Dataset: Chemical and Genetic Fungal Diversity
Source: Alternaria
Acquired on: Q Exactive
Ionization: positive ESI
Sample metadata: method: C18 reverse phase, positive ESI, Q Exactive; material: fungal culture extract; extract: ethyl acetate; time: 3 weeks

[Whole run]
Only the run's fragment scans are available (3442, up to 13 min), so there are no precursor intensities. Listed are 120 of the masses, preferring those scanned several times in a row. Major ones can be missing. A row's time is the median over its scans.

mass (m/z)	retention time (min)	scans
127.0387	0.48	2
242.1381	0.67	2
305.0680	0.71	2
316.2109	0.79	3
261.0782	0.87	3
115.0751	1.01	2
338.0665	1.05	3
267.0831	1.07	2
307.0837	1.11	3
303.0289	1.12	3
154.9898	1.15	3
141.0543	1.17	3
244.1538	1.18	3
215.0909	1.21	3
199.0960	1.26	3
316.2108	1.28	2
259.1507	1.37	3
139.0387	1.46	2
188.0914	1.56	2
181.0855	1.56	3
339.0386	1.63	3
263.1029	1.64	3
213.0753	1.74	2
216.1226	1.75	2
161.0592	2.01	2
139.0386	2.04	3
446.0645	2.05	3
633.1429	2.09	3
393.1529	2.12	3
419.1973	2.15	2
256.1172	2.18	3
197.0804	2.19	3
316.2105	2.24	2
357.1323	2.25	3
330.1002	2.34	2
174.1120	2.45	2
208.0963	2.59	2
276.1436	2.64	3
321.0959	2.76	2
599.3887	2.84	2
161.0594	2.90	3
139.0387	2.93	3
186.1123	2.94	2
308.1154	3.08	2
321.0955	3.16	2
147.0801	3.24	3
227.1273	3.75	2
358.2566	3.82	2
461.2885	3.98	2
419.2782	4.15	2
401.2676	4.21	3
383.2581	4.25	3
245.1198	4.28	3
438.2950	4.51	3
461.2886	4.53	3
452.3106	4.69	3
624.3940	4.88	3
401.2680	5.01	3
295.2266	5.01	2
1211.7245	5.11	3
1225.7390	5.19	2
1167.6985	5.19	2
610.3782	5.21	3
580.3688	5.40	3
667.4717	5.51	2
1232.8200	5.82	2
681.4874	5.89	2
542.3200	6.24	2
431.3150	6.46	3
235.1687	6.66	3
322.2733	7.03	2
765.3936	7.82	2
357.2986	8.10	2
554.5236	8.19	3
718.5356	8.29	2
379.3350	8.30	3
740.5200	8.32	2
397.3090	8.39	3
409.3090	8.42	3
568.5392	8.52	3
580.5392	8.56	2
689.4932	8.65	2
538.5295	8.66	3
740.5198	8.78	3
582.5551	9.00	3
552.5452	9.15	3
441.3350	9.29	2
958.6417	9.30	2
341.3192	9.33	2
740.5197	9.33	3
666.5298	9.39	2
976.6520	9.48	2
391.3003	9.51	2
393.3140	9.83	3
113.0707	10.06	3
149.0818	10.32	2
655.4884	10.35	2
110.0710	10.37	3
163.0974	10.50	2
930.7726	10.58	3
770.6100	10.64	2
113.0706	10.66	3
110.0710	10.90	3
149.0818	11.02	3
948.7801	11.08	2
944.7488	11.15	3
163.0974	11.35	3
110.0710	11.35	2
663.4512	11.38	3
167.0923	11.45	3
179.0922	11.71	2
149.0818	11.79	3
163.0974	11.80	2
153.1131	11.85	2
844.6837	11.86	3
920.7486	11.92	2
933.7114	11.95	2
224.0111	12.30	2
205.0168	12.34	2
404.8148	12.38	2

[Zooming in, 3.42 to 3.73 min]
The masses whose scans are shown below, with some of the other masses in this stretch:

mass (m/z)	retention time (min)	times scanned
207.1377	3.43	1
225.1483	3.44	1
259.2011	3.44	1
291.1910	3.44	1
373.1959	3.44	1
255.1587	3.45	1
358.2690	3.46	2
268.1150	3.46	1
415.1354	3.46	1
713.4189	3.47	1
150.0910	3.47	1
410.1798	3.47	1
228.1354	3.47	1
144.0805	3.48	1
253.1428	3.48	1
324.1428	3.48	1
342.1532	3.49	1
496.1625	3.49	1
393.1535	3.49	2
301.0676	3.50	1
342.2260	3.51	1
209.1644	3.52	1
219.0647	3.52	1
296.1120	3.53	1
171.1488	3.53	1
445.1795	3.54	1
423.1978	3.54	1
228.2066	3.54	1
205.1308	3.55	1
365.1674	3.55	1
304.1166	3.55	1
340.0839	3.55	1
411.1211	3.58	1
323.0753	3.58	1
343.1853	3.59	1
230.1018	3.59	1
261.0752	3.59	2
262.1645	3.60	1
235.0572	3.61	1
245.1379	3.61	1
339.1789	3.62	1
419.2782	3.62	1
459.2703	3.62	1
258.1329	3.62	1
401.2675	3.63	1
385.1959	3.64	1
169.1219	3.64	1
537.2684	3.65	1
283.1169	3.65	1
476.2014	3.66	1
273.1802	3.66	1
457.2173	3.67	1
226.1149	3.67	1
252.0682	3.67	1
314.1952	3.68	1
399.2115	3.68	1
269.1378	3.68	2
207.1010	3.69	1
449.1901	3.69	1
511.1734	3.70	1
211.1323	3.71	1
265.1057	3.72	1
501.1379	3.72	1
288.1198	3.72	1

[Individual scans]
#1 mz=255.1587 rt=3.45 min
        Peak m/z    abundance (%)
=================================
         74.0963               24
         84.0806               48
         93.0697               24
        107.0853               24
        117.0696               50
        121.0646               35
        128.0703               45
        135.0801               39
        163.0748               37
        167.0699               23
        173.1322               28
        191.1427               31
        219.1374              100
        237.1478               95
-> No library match. Formula: undetermined. Losses from the precursor: H2O to 237.1478, 2 H2O to 219.1374, CH2O2 + H2O to 191.1427. Low-mass fragments fit 135.0801 C9H11O+, 121.0646 C8H9O+, 107.0853 C8H11+, 93.0697 C7H9+, 84.0806 C5H10N+, 74.0963 C4H12N+. Commonly read as 84.0806 (lysine or pipecolate immonium), though other structures fit.

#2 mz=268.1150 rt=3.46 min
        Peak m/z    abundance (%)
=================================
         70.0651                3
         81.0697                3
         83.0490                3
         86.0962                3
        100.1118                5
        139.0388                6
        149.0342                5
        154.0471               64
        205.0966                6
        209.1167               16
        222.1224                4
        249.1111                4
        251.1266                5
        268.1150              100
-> Likely formula C11H19NO5 ([M+Na]+, ion C11H19NNaO5+). This ion alone may not settle the call. Estimated probability 0.71.
Annotated peaks:
- 70.0651 = C4H8N+ (loss of C7H11NaO5)
- 81.0697 = C6H9+ (loss of C5H10NNaO5)
- 83.0490 = C5H7O+ (loss of C6H12NNaO4)
- 86.0962 = C5H12N+ (loss of C6H7NaO5)
- 100.1118 = C6H14N+ (loss of C5H5NaO5)
- 139.0388 = C7H7O3+
- 154.0471 = C5H9NNaO3+ (loss of C6H10O2)
- 268.1150 = precursor

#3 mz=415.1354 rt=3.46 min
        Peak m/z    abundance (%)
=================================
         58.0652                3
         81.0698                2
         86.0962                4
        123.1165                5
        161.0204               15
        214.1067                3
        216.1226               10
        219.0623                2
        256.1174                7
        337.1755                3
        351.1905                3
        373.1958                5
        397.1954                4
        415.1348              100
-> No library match. Formula: undetermined. Low-mass fragments fit 123.1165 C9H15+, 86.0962 C5H12N+, 81.0698 C6H9+, 58.0652 C3H8N+. Commonly read as 86.0962 (leucine or isoleucine immonium), though other structures fit.

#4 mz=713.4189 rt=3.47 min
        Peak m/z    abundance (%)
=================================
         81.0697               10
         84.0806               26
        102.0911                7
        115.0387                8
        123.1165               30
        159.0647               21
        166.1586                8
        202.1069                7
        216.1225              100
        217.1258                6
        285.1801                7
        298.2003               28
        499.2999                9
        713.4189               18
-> Best ion formula, uncertain: C36H61N2O12+. Estimated probability 0.67.
Annotated peaks:
- 81.0697 = C6H9+
- 84.0806 = C5H10N+
- 102.0911 = C5H12NO+
- 115.0387 = C5H7O3+
- 123.1165 = C9H15+
- 159.0647 = C7H11O4+
- 166.1586 = C11H20N+
- 202.1069 = C9H16NO4+
- 216.1225 = C10H18NO4+
- 285.1801 = C14H25N2O4+
- 298.2003 = C16H28NO4+
- 499.2999 = C25H43N2O8+
- 713.4189 = precursor

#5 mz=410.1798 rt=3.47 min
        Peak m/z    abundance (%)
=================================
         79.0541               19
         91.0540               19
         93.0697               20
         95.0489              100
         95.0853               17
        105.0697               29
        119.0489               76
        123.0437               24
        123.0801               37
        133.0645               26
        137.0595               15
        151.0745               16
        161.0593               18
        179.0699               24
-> Best ion formula, uncertain: C20H28NO8+. Estimated probability 0.63.
Possible structures for C20H24O8 [M+NH4]+ (probability):
- 0.20 Vermiculine, CC(=O)CC1CCC(=O)C=CC(=O)OC(CC(C)=O)CCC(=O)C=CC(=O)O1
- 0.13 Vermiculinic acid, CC(=O)C=CCCC(=O)C=CC(=O)OC(CCC(=O)C=CC(=O)O)CC(C)=O
- 0.67 something else
Annotated peaks:
- 79.0541 = C6H7+
- 91.0540 = C7H7+
- 93.0697 = C7H9+
- 95.0489 = C6H7O+
- 95.0853 = C7H11+
- 105.0697 = C8H9+
- 119.0489 = C8H7O+
- 123.0437 = C7H7O2+
- 123.0801 = C8H11O+
- 133.0645 = C9H9O+
- 137.0595 = C8H9O2+
- 151.0745 = C9H11O2+
- 161.0593 = C10H9O2+
- 179.0699 = C10H11O3+

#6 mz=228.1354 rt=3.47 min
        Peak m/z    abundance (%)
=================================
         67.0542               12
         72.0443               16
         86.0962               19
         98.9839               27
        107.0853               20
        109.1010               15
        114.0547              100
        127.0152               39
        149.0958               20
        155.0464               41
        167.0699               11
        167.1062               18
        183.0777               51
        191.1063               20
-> Best ion formula, uncertain: C8H23NO4P+. The call may need more than this one scan. Estimated probability 0.81.
Possible structures for C8H19O4P [M+NH4]+ (probability):
- 0.29 butyl diethyl phosphate, CCCCOP(=O)(OCC)OCC
- 0.71 something else
Annotated peaks:
- 67.0542 = C5H7+
- 98.9839 = H4O4P+ (loss of C8H19N)
- 107.0853 = C8H11+
- 109.1010 = C8H13+
- 127.0152 = C2H8O4P+ (loss of C6H15N)
- 155.0464 = C4H12O4P+ (loss of C4H11N)
- 183.0777 = C6H16O4P+ (loss of C2H7N)

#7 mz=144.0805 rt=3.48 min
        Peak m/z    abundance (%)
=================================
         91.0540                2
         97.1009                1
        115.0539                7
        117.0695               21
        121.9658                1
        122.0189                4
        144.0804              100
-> Composition C10H10N+; not identified further. Estimated probability 1.00.
Annotated peaks:
- 91.0540 = C7H7+ (loss of C3H3N)
- 115.0539 = C9H7+ (loss of CH3N)
- 117.0695 = C9H9+ (loss of HCN)
- 144.0804 = precursor

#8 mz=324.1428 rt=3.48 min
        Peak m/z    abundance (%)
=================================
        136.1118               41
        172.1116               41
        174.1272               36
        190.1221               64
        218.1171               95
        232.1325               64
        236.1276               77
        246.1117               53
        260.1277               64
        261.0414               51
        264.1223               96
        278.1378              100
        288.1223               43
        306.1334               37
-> Likely formula C16H21NO6 ([M+H]+, ion C16H22NO6+). Estimated probability 0.90.
Annotated peaks:
- 136.1118 = C9H14N+ (loss of C7H8O6)
- 172.1116 = C12H14N+ (loss of C4H8O6)
- 174.1272 = C12H16N+ (loss of C4H6O6)
- 190.1221 = C12H16NO+ (loss of C4H6O5)
- 218.1171 = C13H16NO2+ (loss of C3H6O4)
- 232.1325 = C14H18NO2+ (loss of C2H4O4)
- 236.1276 = C13H18NO3+ (loss of C3H4O3)
- 246.1117 = C14H16NO3+ (loss of C2H6O3)
- 260.1277 = C15H18NO3+ (loss of CH2O2 + H2O)
- 264.1223 = C14H18NO4+ (loss of C2H4O2)
- 278.1378 = C15H20NO4+ (loss of CH2O2)
- 288.1223 = C16H18NO4+ (loss of 2 H2O)
- 306.1334 = C16H20NO5+ (loss of H2O)

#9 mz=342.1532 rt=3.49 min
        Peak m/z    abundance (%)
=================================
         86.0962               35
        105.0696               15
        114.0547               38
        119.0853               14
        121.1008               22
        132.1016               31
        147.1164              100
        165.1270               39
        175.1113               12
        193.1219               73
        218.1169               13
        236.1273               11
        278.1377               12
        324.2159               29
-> Likely formula C16H23NO7 ([M+H]+, ion C16H24NO7+). Estimated probability 0.87.
Annotated peaks:
- 86.0962 = C5H12N+
- 105.0696 = C8H9+
- 114.0547 = C5H8NO2+
- 119.0853 = C9H11+
- 132.1016 = C6H14NO2+
- 147.1164 = C11H15+ (loss of C5H9NO7)
- 165.1270 = C11H17O+ (loss of C5H7NO6)
- 175.1113 = C12H15O+ (loss of C4H9NO6)
- 193.1219 = C12H17O2+ (loss of C4H7NO5)
- 218.1169 = C13H16NO2+ (loss of C3H8O5)
- 236.1273 = C13H18NO3+ (loss of C3H6O4)
- 278.1377 = C15H20NO4+ (loss of CH2O2 + H2O)

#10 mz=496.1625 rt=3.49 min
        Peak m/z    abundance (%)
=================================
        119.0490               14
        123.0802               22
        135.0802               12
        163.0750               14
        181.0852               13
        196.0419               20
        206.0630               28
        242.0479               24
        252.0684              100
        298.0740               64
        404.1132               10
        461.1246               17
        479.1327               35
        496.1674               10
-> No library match. Formula: undetermined. Losses from the precursor: H2O + NH3 to 461.1246. Low-mass fragments fit 135.0802 C9H11O+, 123.0802 C8H11O+.

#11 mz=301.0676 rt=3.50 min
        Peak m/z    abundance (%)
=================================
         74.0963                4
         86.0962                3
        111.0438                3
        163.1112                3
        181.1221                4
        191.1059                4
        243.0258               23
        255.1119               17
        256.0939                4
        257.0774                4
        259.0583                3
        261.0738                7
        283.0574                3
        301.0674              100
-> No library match. Formula: undetermined. Losses from the precursor: H2O to 283.0574, C2H2O to 259.0583, CO2 to 257.0774. Low-mass fragments fit 111.0438 C6H7O2+, 86.0962 C5H12N+, 74.0963 C4H12N+.

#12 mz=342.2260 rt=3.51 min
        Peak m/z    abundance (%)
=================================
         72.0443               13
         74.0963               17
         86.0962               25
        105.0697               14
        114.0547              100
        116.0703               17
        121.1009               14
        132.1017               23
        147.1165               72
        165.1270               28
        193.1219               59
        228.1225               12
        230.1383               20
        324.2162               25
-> Likely formula C18H31NO5 ([M+H]+, ion C18H32NO5+). Estimated probability 0.96. Class: Carboxylic acids and derivatives.
Annotated peaks:
- 72.0443 = C3H6NO+
- 74.0963 = C4H12N+
- 86.0962 = C5H12N+
- 105.0697 = C8H9+
- 114.0547 = C5H8NO2+
- 116.0703 = C5H10NO2+
- 132.1017 = C6H14NO2+
- 147.1165 = C11H15+ (loss of C7H17NO5)
- 165.1270 = C11H17O+ (loss of C7H15NO4)
- 193.1219 = C12H17O2+ (loss of C6H15NO3)
- 228.1225 = C11H18NO4+ (loss of C7H14O)
- 230.1383 = C11H20NO4+ (loss of C7H12O)
- 324.2162 = C18H30NO4+ (loss of H2O)

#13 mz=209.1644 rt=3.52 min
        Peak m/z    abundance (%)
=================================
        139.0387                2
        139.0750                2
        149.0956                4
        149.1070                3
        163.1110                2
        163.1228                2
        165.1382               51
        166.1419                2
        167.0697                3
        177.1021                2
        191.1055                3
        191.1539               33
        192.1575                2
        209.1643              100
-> Likely formula C12H20N2O ([M+H]+, ion C12H21N2O+). Estimated probability 0.90.
Annotated peaks:
- 149.0956 = C10H13O+ (loss of C2H8N2)
- 149.1070 = C9H13N2+ (loss of C3H8O)
- 165.1382 = C10H17N2+ (loss of C2H4O)
- 191.1539 = C12H19N2+ (loss of H2O)
- 209.1643 = precursor

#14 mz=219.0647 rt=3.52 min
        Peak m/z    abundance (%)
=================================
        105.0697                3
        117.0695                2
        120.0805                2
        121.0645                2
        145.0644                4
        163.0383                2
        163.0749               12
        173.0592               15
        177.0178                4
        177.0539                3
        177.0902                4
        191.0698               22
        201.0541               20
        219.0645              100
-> Precursor ion composition C12H11O4+; no structure assigned.
Annotated peaks:
- 105.0697 = C8H9+ (loss of C4H2O4)
- 117.0695 = C9H9+ (loss of C3H2O4)
- 121.0645 = C8H9O+ (loss of C4H2O3)
- 145.0644 = C10H9O+ (loss of C2H2O3)
- 163.0383 = C9H7O3+ (loss of C3H4O)
- 163.0749 = C10H11O2+ (loss of C2O2)
- 173.0592 = C11H9O2+ (loss of CH2O2)
- 177.0178 = C9H5O4+ (loss of C3H6)
- 177.0539 = C10H9O3+ (loss of C2H2O)
- 191.0698 = C11H11O3+ (loss of CO)
- 201.0541 = C12H9O3+ (loss of H2O)
- 219.0645 = precursor

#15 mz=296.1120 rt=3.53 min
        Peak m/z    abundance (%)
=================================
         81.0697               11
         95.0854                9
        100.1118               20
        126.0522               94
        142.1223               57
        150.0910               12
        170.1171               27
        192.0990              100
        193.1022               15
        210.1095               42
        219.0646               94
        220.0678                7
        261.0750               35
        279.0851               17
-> Composition C14H18NO6+; not identified further.

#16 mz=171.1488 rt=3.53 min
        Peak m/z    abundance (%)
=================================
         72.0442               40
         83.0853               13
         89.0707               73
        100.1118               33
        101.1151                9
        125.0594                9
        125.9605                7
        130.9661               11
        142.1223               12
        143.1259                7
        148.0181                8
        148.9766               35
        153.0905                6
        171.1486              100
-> Likely formula C9H18N2O ([M+H]+, ion C9H19N2O+). Estimated probability 0.84.
Annotated peaks:
- 72.0442 = C3H6NO+ (loss of C6H13N)
- 83.0853 = C6H11+ (loss of C3H8N2O)
- 89.0707 = C3H9N2O+ (loss of C6H10)
- 100.1118 = C6H14N+ (loss of C3H5NO)
- 142.1223 = C8H16NO+ (loss of CH3N)
- 171.1486 = precursor

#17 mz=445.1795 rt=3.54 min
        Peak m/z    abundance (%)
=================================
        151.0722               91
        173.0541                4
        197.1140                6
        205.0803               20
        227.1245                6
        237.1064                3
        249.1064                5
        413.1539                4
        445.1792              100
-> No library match. Formula: undetermined.

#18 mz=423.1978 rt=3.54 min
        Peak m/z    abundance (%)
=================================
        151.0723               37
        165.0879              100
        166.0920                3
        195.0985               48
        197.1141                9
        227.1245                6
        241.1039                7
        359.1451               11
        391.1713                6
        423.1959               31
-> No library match. Ranked ion formulas (unconfirmed): C20H32NaO8+, score 0.22.

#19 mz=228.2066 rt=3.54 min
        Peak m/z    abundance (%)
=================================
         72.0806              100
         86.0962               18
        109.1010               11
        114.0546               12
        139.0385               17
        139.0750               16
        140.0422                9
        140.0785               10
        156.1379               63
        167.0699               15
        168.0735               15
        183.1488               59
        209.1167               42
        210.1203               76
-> Composition C12H26N3O+; not identified further. A better scan would help confirm this. Estimated probability 0.94.
Annotated peaks:
- 72.0806 = C4H10N+ (loss of C8H16N2O)
- 86.0962 = C5H12N+ (loss of C7H14N2O)
- 109.1010 = C8H13+ (loss of C4H13N3O)
- 156.1379 = C9H18NO+ (loss of C3H8N2)
- 183.1488 = C10H19N2O+ (loss of C2H7N)

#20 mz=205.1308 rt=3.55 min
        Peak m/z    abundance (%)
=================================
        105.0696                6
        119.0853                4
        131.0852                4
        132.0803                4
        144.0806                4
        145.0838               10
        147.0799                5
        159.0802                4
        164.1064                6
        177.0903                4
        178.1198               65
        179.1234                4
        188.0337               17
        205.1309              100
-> Best ion formula, uncertain: C10H18N2NaO+. A better scan would help confirm this. Estimated probability 0.81.
Annotated peaks:
- 105.0696 = C8H9+
- 119.0853 = C9H11+
- 131.0852 = C10H11+
- 132.0803 = C9H10N+
- 164.1064 = C10H14NO+
- 178.1198 = C9H17NNaO+ (loss of HCN)
- 205.1309 = precursor

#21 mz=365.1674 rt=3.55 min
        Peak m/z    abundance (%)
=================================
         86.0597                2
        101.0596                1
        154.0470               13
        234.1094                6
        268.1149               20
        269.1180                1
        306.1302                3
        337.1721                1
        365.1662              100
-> Likely formula C16H26N2O6 ([M+Na]+, ion C16H26N2NaO6+). Estimated probability 0.94.
Annotated peaks:
- 86.0597 = C4H8NO+
- 101.0596 = C5H9O2+
- 154.0470 = C5H9NNaO3+
- 234.1094 = C11H17NNaO3+ (loss of C5H9NO3)
- 268.1149 = C11H19NNaO5+ (loss of C5H7NO)
- 306.1302 = C14H21NNaO5+ (loss of C2H5NO)
- 337.1721 = C15H26N2NaO5+ (loss of CO)
- 365.1662 = precursor

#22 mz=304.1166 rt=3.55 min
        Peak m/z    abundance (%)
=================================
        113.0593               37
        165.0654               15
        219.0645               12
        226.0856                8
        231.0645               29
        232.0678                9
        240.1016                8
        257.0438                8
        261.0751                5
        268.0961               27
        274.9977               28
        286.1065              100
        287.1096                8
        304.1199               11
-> Likely formula C16H17NO5 ([M+H]+, ion C16H18NO5+). Estimated probability 0.85.
Annotated peaks:
- 113.0593 = C6H9O2+ (loss of C10H9NO3)
- 219.0645 = C12H11O4+ (loss of C4H7NO)
- 226.0856 = C14H12NO2+ (loss of C2H6O3)
- 231.0645 = C13H11O4+ (loss of C3H7NO)
- 240.1016 = C15H14NO2+ (loss of CH2O2 + H2O)
- 261.0751 = C14H13O5+ (loss of C2H5N)
- 268.0961 = C16H14NO3+ (loss of 2 H2O)
- 286.1065 = C16H16NO4+ (loss of H2O)
- 304.1199 = precursor

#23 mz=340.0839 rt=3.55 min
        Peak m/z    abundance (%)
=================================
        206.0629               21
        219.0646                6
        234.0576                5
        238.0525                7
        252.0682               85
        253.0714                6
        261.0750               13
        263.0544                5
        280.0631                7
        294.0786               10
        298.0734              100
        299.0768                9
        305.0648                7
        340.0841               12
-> Likely formula C15H17NO6S ([M+H]+, ion C15H18NO6S+). Estimated probability 0.77. Class: Carboxylic acids and derivatives.
Annotated peaks:
- 206.0629 = C11H12NOS+ (loss of C4H6O5)
- 219.0646 = C12H11O4+ (loss of C3H7NO2S)
- 234.0576 = C12H12NO2S+ (loss of C3H6O4)
- 238.0525 = C11H12NO3S+ (loss of C4H6O3)
- 252.0682 = C12H14NO3S+ (loss of C3H4O3)
- 261.0750 = C14H13O5+ (loss of CH5NOS)
- 263.0544 = C13H11O6+ (loss of C2H7NS)
- 280.0631 = C13H14NO4S+ (loss of C2H4O2)
- 294.0786 = C14H16NO4S+ (loss of CH2O2)
- 298.0734 = C13H16NO5S+ (loss of C2H2O)
- 340.0841 = precursor

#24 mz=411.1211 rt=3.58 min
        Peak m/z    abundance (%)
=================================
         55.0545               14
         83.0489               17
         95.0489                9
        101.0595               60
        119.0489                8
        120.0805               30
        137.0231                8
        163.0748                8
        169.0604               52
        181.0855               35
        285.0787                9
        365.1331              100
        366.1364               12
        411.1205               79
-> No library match. Ranked ion formulas (unconfirmed): C18H23N2O7S+, score 0.69. The first would be C18H22N2O7S as [M+H]+. Assuming C18H23N2O7S+: fragment formulas: 365.1331 C17H21N2O7+, 285.0787 C13H17O5S+, 181.0855 C10H13O3+, 169.0604 C7H9N2O3+, 163.0748 C10H11O2+, 137.0231 C7H5O3+, 120.0805 C8H10N+, 119.0489 C8H7O+, 101.0595 C5H9O2+, 95.0489 C6H7O+, 83.0489 C5H7O+, 55.0545 C4H7+.

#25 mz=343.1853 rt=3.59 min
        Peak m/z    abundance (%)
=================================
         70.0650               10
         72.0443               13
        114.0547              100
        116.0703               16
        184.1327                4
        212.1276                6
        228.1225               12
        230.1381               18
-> Elutes with scan 21, and the two masses fit one molecule, C16H26N2O6, as [M+Na]+ there and [M+H]+ here. So this ion is probably C16H27N2O6+.
Annotated peaks:
- 70.0650 = C4H8N+
- 72.0443 = C3H6NO+
- 114.0547 = C5H8NO2+
- 116.0703 = C5H10NO2+
- 212.1276 = C11H18NO3+ (loss of C5H9NO3)
- 228.1225 = C11H18NO4+ (loss of C5H9NO2)
- 230.1381 = C11H20NO4+ (loss of C5H7NO2)

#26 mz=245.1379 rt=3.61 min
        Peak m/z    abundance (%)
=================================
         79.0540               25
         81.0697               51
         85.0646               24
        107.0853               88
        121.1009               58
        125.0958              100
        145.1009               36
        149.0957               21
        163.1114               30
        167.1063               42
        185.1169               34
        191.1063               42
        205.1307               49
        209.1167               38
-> Composition C12H21O5+; not identified further. Estimated probability 0.99.
Annotated peaks:
- 79.0540 = C6H7+ (loss of C6H14O5)
- 81.0697 = C6H9+ (loss of C6H12O5)
- 85.0646 = C5H9O+ (loss of C7H12O4)
- 107.0853 = C8H11+ (loss of C4H10O5)
- 125.0958 = C8H13O+ (loss of C4H8O4)
- 145.1009 = C11H13+
- 149.0957 = C10H13O+
- 163.1114 = C11H15O+
- 167.1063 = C10H15O2+ (loss of C2H6O3)
- 185.1169 = C10H17O3+ (loss of C2H4O2)
- 191.1063 = C12H15O2+ (loss of 3 H2O)
- 209.1167 = C12H17O3+ (loss of 2 H2O)

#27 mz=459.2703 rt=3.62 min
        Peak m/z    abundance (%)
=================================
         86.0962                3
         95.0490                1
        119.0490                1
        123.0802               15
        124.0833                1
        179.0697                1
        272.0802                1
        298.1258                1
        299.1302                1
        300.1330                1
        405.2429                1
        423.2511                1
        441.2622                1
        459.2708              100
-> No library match. Formula: undetermined. Low-mass fragments fit 123.0802 C8H11O+, 95.0490 C6H7O+, 86.0962 C5H12N+. Commonly read as 86.0962 (leucine or isoleucine immonium), though other structures fit.

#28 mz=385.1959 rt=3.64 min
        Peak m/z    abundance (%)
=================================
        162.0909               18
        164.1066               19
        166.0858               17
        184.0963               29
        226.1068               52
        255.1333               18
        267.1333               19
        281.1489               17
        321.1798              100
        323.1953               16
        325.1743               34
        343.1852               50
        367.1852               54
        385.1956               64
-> Likely formula C18H28N2O7 ([M+H]+, ion C18H29N2O7+). Estimated probability 0.94. Class: Carboxylic acids and derivatives.
Annotated peaks:
- 162.0909 = C10H12NO+
- 164.1066 = C10H14NO+
- 166.0858 = C9H12NO2+
- 184.0963 = C9H14NO3+
- 226.1068 = C11H16NO4+ (loss of C7H13NO3)
- 255.1333 = C12H19N2O4+ (loss of C6H10O3)
- 267.1333 = C13H19N2O4+ (loss of C5H10O3)
- 281.1489 = C14H21N2O4+ (loss of C4H8O3)
- 321.1798 = C17H25N2O4+ (loss of CH2O2 + H2O)
- 323.1953 = C17H27N2O4+ (loss of CH2O3)
- 325.1743 = C16H25N2O5+ (loss of C2H4O2)
- 343.1852 = C16H27N2O6+ (loss of C2H2O)
- 367.1852 = C18H27N2O6+ (loss of H2O)
- 385.1956 = precursor

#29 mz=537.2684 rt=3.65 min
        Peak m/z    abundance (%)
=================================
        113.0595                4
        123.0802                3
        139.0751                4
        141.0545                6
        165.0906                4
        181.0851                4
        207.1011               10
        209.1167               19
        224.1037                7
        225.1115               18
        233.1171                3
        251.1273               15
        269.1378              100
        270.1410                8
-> Composition C28H41O10+; not identified further. Estimated probability 0.99. Class: Pyrans.
Annotated peaks:
- 113.0595 = C6H9O2+
- 141.0545 = C7H9O3+
- 165.0906 = C10H13O2+
- 181.0851 = C10H13O3+
- 207.1011 = C12H15O3+
- 209.1167 = C12H17O3+
- 225.1115 = C12H17O4+
- 251.1273 = C14H19O4+
- 269.1378 = C14H21O5+

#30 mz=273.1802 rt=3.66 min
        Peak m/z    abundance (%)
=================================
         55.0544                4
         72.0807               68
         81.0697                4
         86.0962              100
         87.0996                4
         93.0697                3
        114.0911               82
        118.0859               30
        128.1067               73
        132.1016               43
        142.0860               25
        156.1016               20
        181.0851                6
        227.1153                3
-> Likely formula C13H24N2O4 ([M+H]+, ion C13H25N2O4+). Estimated probability 0.98. Class: Carboxylic acids and derivatives.
Possible structures for C13H24N2O4 [M+H]+ (probability):
- 0.05 CC(=O)NC(CC(C)C)C(=O)NC(C(=O)O)C(C)C
- 0.05 CCC(C)C(NC(C)=O)C(=O)NC(C(=O)O)C(C)C (in silico)
- 0.04 CC(=O)NC(C(=O)NC(CC(C)C)C(=O)O)C(C)C
- 0.86 something else
Annotated peaks:
- 72.0807 = C4H10N+
- 86.0962 = C5H12N+ (loss of C8H13NO4)
- 114.0911 = C6H12NO+ (loss of C7H13NO3)
- 118.0859 = C5H12NO2+ (loss of C8H13NO2)
- 128.1067 = C7H14NO+ (loss of C6H11NO3)
- 132.1016 = C6H14NO2+ (loss of C7H11NO2)
- 142.0860 = C7H12NO2+ (loss of C6H13NO2)
- 156.1016 = C8H14NO2+ (loss of C5H11NO2)
- 181.0851 = C10H13O3+

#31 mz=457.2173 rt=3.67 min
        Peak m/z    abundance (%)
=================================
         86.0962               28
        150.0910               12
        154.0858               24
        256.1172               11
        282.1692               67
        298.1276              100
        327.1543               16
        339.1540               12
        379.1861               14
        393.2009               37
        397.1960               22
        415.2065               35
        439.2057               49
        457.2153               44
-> Likely formula C21H32N2O9 ([M+H]+, ion C21H33N2O9+). Estimated probability 0.95. Class: Carboxylic acids and derivatives.
Annotated peaks:
- 86.0962 = C5H12N+
- 150.0910 = C9H12NO+
- 154.0858 = C8H12NO2+
- 256.1172 = C12H18NO5+
- 282.1692 = C15H24NO4+ (loss of C6H9NO5)
- 298.1276 = C14H20NO6+ (loss of C7H13NO3)
- 327.1543 = C15H23N2O6+ (loss of C6H10O3)
- 339.1540 = C16H23N2O6+ (loss of C5H10O3)
- 379.1861 = C19H27N2O6+ (loss of C2H6O3)
- 393.2009 = C20H29N2O6+ (loss of CH2O2 + H2O)
- 397.1960 = C19H29N2O7+ (loss of C2H4O2)
- 415.2065 = C19H31N2O8+ (loss of C2H2O)
- 439.2057 = C21H31N2O8+ (loss of H2O)
- 457.2153 = precursor

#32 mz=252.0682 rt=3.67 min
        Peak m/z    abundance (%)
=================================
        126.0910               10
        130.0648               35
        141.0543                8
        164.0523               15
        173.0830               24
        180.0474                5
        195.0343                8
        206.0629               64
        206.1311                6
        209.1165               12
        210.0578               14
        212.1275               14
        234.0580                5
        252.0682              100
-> Best ion formula, uncertain: C12H14NO3S+. Estimated probability 0.73.
Annotated peaks:
- 130.0648 = C9H8N+ (loss of C3H6O3S)
- 141.0543 = C7H9O3+ (loss of C5H5NS)
- 164.0523 = C9H10NS+ (loss of C3H4O3)
- 173.0830 = C11H11NO+•
- 180.0474 = C9H10NOS+ (loss of C3H4O2)
- 195.0343 = C9H9NO2S+•
- 206.0629 = C11H12NOS+ (loss of CH2O2)
- 210.0578 = C10H12NO2S+ (loss of C2H2O)
- 234.0580 = C12H12NO2S+ (loss of H2O)
- 252.0682 = precursor

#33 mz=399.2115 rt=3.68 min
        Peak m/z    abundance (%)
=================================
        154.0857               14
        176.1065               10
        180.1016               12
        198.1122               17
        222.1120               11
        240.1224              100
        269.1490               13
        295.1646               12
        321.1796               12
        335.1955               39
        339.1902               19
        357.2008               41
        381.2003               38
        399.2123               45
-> Likely formula C19H30N2O7 ([M+H]+, ion C19H31N2O7+). Estimated probability 0.89.
Annotated peaks:
- 154.0857 = C8H12NO2+
- 176.1065 = C11H14NO+
- 180.1016 = C10H14NO2+
- 198.1122 = C10H16NO3+
- 222.1120 = C12H16NO3+ (loss of C7H15NO4)
- 240.1224 = C12H18NO4+ (loss of C7H13NO3)
- 269.1490 = C13H21N2O4+ (loss of C6H10O3)
- 295.1646 = C15H23N2O4+ (loss of C4H8O3)
- 321.1796 = C17H25N2O4+ (loss of C2H6O3)
- 335.1955 = C18H27N2O4+ (loss of CH2O2 + H2O)
- 339.1902 = C17H27N2O5+ (loss of C2H4O2)
- 357.2008 = C17H29N2O6+ (loss of C2H2O)
- 381.2003 = C19H29N2O6+ (loss of H2O)
- 399.2123 = precursor

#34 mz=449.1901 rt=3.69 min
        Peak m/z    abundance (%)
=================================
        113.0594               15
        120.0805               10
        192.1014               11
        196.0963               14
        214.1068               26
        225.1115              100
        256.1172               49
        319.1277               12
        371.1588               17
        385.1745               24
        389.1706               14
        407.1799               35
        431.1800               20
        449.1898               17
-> Likely formula C22H28N2O8 ([M+H]+, ion C22H29N2O8+). Estimated probability 0.79.
Annotated peaks:
- 113.0594 = C6H9O2+
- 120.0805 = C8H10N+
- 192.1014 = C11H14NO2+
- 196.0963 = C10H14NO3+
- 214.1068 = C10H16NO4+
- 225.1115 = C12H17O4+
- 256.1172 = C12H18NO5+ (loss of C10H11NO3)
- 319.1277 = C16H19N2O5+ (loss of C6H10O3)
- 371.1588 = C20H23N2O5+ (loss of C2H6O3)
- 385.1745 = C21H25N2O5+ (loss of CH2O2 + H2O)
- 389.1706 = C20H25N2O6+ (loss of C2H4O2)
- 407.1799 = C20H27N2O7+ (loss of C2H2O)
- 431.1800 = C22H27N2O7+ (loss of H2O)
- 449.1898 = precursor

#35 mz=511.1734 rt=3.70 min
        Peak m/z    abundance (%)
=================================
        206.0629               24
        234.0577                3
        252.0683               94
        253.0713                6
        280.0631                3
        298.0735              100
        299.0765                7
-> Likely formula C23H30N2O9S ([M+H]+, ion C23H31N2O9S+). A better scan would help confirm this. Estimated probability 0.82.
Possible structures for C23H30N2O9S [M+H]+ (probability):
- 0.18 CC(=O)NC(CSC1CCCC(C)OC(=O)Cc2cc(O)cc(O)c2C(=O)C1)C(=O)NCC(=O)O (in silico)
- 0.82 something else
Annotated peaks:
- 206.0629 = C11H12NOS+
- 252.0683 = C12H14NO3S+
- 298.0735 = C13H16NO5S+

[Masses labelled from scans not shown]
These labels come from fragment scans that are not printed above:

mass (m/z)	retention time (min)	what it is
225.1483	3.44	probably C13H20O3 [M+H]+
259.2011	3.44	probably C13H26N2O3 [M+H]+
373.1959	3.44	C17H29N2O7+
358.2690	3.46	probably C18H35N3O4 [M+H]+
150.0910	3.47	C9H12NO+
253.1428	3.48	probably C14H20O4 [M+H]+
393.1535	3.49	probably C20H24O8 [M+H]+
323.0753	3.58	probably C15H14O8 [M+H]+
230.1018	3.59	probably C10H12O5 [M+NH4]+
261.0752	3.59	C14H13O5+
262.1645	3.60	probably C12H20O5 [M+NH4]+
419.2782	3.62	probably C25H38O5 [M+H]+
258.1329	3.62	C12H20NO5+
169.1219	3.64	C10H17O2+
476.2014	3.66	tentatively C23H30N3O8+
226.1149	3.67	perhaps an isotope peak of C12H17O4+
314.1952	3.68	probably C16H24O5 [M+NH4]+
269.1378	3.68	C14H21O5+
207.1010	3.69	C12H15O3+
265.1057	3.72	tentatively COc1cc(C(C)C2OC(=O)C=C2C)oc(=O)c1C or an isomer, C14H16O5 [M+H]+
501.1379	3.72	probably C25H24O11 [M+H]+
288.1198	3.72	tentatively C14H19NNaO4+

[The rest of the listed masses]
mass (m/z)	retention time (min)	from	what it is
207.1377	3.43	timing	probably [M+H-H2O]+ of the molecule that gives 225.1483 (C13H20O3)
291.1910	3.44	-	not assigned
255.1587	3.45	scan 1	not assigned
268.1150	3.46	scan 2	probably C11H19NO5 [M+Na]+
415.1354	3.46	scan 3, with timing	probably [M+Na]+ of the molecule that gives 393.1535 (C20H24O8)
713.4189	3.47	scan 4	tentatively C36H61N2O12+
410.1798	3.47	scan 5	tentatively C20H28NO8+
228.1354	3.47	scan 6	tentatively C8H23NO4P+
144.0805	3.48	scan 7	C10H10N+
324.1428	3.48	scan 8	probably C16H21NO6 [M+H]+
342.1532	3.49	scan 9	probably C16H23NO7 [M+H]+
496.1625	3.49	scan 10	not assigned
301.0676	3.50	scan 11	not assigned
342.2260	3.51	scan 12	probably C18H31NO5 [M+H]+
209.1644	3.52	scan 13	probably C12H20N2O [M+H]+
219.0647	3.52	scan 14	C12H11O4+
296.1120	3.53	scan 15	probably C14H18NO6+
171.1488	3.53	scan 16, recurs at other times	probably C9H18N2O [M+H]+ (perhaps background, or a peak's tail)
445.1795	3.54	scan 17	not assigned
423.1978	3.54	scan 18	not assigned
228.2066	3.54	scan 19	probably C12H26N3O+
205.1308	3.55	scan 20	tentatively C10H18N2NaO+
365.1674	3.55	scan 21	probably C16H26N2O6 [M+Na]+
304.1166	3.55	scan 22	probably C16H17NO5 [M+H]+
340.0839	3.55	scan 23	probably C15H17NO6S [M+H]+
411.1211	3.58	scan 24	not assigned
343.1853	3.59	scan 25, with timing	probably [M+H]+ of the molecule that gives 365.1674 (C16H26N2O6)
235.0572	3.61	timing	probably [M+Na]+ of the molecule that gives 230.1018 (C10H12O5)
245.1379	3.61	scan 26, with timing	probably [M+H]+ of the molecule that gives 262.1645 (C12H20O5)
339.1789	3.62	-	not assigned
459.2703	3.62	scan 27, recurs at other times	not assigned (perhaps background, or a peak's tail)
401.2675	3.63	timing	probably [M+H-H2O]+ of the molecule that gives 419.2782 (C25H38O5)
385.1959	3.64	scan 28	probably C18H28N2O7 [M+H]+
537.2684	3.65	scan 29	C28H41O10+
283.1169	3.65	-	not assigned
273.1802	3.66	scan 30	probably C13H24N2O4 [M+H]+
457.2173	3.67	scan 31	probably C21H32N2O9 [M+H]+
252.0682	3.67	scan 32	tentatively C12H14NO3S+
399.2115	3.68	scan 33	probably C19H30N2O7 [M+H]+
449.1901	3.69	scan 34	probably C22H28N2O8 [M+H]+
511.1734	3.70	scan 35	probably C23H30N2O9S [M+H]+
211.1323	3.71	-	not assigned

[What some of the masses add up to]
- At 3.44 min, 2 masses probably come from one molecule, C13H20O3: 225.1483 [M+H]+ and 207.1377 [M+H-H2O]+.
- At 3.49 min, 2 masses probably come from one molecule, C20H24O8: 393.1535 [M+H]+ and 415.1354 [M+Na]+.
- At 3.55 min, 2 masses probably come from one molecule, C16H26N2O6: 365.1674 [M+Na]+ and 343.1853 [M+H]+.
- At 3.59 min, 2 masses probably come from one molecule, C10H12O5: 230.1018 [M+NH4]+ and 235.0572 [M+Na]+.
- At 3.60 min, 2 masses probably come from one molecule, C12H20O5: 262.1645 [M+NH4]+ and 245.1379 [M+H]+.
- At 3.62 min, 2 masses probably come from one molecule, C25H38O5: 419.2782 [M+H]+ and 401.2675 [M+H-H2O]+.